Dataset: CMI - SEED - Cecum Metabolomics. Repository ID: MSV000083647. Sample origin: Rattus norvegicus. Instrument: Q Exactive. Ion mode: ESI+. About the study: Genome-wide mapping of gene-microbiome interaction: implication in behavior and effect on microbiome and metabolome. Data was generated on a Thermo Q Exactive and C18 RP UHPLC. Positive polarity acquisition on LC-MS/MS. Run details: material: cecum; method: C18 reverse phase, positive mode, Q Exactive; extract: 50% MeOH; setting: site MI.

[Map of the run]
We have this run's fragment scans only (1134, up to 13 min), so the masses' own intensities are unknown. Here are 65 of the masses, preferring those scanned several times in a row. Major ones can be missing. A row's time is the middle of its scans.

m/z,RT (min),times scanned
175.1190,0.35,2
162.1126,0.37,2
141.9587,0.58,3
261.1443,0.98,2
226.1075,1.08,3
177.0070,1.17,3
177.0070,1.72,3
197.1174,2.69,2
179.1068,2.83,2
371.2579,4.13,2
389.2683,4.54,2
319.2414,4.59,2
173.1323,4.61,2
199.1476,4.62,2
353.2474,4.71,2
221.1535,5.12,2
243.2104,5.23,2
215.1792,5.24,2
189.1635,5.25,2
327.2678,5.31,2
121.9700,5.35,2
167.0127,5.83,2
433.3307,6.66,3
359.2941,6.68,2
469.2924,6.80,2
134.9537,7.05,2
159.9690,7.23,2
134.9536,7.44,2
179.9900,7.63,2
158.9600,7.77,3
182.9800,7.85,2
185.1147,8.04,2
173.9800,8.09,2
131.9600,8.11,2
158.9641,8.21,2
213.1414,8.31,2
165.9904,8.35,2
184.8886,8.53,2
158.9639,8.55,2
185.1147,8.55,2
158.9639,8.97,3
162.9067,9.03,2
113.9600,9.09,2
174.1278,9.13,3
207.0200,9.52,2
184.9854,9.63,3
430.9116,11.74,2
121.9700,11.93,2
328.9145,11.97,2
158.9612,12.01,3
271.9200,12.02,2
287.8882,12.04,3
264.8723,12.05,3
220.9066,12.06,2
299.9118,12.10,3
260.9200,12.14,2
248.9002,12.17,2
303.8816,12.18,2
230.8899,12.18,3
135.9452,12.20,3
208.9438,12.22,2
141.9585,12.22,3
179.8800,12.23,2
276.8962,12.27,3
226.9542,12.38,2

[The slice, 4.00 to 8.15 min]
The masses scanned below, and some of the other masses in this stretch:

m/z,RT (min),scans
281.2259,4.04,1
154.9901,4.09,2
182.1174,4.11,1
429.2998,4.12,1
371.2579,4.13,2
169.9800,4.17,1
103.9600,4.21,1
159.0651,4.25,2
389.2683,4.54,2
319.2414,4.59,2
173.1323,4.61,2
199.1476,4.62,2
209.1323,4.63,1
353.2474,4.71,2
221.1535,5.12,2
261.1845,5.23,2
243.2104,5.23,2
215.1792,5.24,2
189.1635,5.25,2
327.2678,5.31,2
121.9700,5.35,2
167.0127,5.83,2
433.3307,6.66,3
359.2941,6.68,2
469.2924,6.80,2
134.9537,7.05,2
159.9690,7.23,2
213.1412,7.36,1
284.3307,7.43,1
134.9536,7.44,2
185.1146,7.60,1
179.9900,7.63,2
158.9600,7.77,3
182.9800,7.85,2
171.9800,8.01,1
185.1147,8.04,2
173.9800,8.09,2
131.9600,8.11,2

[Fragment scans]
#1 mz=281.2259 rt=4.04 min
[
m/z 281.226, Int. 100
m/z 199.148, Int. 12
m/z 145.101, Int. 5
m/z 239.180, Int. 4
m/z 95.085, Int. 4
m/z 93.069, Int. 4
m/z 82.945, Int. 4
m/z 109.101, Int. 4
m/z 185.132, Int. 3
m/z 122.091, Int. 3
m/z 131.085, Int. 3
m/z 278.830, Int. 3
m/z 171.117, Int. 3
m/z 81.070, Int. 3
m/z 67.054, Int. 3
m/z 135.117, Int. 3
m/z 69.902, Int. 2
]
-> Tentative composition C21H29+. Estimated probability 0.79.
Fragment ions: 281.226 precursor; 239.180 C18H23+ loss of C3H6; 199.148 C15H19+ loss of C6H10; 185.132 C14H17+ loss of C7H12; 171.117 C13H15+; 145.101 C11H13+; 135.117 C10H15+; 131.085 C10H11+; 109.101 C8H13+; 95.085 C7H11+; 93.069 C7H9+; 81.070 C6H9+; 67.054 C5H7+

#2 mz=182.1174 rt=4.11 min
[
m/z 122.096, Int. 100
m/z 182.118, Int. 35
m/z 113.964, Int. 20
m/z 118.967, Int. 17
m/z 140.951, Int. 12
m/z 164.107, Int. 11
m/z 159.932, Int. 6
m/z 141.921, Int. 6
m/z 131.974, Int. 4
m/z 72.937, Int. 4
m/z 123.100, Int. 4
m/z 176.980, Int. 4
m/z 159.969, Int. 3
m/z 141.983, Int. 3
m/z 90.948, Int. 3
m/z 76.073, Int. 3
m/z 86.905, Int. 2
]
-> Ion C10H16NO2+, likely [M+H]+ of C10H15NO2; structure open. This scan alone may not settle the call. Estimated probability 0.91.
Fragment ions: 182.118 precursor; 164.107 C10H14NO+ loss of H2O; 122.096 C8H12N+ loss of C2H4O2

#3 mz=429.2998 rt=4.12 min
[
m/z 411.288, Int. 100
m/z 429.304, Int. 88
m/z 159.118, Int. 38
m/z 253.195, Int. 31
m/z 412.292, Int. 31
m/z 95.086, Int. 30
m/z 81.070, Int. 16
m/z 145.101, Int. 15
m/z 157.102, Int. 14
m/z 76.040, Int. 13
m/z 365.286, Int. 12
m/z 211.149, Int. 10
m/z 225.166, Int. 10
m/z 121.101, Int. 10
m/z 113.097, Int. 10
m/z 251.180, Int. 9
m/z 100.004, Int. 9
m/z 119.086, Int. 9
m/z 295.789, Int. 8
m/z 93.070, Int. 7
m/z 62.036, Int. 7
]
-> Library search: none. No confident formula. Low-mass fragments fit 157.102 C12H13+, 145.101 C11H13+, 121.101 C9H13+, 95.086 C7H11+, 93.070 C7H9+, 81.070 C6H9+, 76.040 C2H6NO2+.

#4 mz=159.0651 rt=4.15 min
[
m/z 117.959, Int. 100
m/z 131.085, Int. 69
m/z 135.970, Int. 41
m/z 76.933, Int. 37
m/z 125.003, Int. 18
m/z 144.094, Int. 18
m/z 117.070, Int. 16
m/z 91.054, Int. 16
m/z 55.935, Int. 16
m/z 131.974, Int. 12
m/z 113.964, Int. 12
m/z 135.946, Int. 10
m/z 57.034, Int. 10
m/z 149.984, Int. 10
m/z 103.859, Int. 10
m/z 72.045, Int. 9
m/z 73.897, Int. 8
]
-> Tentative composition C7H11O4+. This scan alone may not settle the call.

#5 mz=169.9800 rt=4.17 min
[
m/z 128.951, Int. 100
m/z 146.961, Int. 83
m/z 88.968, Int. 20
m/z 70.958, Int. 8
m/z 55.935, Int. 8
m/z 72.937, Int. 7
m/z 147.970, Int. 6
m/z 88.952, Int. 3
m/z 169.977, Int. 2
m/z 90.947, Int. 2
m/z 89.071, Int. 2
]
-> Likely inorganic or metal-containing ion. Estimated probability 0.80.

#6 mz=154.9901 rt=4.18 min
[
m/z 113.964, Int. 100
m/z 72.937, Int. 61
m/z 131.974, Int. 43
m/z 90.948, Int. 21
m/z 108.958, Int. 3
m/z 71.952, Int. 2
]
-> Likely inorganic or metal-containing ion. Estimated probability 0.80.

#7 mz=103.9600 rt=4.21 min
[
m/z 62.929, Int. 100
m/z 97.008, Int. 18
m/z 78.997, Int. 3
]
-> Likely inorganic or metal-containing ion. Estimated probability 0.80.

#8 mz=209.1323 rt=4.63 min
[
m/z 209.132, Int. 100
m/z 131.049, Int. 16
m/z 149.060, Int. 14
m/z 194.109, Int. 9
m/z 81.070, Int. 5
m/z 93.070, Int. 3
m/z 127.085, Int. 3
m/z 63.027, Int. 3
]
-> Ion formula C16H17+; adduct and structure open. Another ion of the same compound would help confirm this.

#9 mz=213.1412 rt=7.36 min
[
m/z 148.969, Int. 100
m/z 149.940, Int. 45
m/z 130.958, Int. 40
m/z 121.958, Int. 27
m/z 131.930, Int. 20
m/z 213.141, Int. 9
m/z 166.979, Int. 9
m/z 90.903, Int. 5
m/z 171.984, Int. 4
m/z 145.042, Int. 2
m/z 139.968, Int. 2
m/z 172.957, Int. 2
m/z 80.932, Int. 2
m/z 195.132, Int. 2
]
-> Likely inorganic or metal-containing ion. Estimated probability 0.80.

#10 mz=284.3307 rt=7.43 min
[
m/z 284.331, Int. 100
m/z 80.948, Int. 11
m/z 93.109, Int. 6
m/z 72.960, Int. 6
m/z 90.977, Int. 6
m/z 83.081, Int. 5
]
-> Tentative composition C19H42N+.

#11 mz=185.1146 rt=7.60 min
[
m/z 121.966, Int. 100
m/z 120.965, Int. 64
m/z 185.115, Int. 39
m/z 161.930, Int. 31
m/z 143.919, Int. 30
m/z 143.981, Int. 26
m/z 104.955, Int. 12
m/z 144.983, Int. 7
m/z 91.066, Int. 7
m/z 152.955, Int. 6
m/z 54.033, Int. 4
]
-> Likely inorganic or metal-containing ion. Estimated probability 0.80.

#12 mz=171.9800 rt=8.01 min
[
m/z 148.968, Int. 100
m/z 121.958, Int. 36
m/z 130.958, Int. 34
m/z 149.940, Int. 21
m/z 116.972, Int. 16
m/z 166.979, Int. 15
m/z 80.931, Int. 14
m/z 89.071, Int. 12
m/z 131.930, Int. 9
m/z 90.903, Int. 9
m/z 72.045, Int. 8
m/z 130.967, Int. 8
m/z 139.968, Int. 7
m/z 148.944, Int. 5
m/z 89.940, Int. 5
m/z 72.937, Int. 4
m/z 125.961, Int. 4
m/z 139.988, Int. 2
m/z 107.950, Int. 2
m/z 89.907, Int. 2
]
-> Likely inorganic or metal-containing ion. Estimated probability 0.80.

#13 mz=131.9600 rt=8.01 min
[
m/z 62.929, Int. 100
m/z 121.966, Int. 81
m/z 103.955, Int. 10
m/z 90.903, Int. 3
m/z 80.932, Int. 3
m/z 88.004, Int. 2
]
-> Likely inorganic or metal-containing ion. Estimated probability 0.80.

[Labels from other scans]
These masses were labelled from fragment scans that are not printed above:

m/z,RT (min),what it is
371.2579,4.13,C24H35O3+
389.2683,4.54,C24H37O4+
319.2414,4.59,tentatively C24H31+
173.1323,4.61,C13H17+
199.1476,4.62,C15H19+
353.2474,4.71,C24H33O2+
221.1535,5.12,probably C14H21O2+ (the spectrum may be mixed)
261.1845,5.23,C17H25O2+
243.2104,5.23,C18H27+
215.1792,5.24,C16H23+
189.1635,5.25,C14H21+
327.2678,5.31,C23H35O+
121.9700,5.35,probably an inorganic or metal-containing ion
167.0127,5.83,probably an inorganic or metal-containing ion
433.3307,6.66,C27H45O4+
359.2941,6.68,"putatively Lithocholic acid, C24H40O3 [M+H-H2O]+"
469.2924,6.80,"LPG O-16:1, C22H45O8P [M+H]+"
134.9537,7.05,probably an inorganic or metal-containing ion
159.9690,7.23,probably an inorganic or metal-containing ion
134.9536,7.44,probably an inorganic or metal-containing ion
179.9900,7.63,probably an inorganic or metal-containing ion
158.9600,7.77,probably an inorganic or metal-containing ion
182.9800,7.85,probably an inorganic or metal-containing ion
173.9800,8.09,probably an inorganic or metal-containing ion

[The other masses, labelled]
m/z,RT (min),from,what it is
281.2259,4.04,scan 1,tentatively C21H29+
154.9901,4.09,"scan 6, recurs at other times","probably an inorganic or metal-containing ion (perhaps background, or a peak's tail)"
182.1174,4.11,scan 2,probably C10H15NO2 [M+H]+
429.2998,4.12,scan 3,unknown
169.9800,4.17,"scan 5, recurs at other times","probably an inorganic or metal-containing ion (perhaps background, or a peak's tail)"
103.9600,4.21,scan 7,probably an inorganic or metal-containing ion
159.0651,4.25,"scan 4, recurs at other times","tentatively C7H11O4+ (perhaps background, or a peak's tail)"
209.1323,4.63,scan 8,probably C16H17+
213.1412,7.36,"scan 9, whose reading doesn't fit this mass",unknown
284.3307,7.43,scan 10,tentatively C19H42N+
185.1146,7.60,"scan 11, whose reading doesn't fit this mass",unknown
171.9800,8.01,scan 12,probably an inorganic or metal-containing ion
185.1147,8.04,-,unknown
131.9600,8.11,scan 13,probably an inorganic or metal-containing ion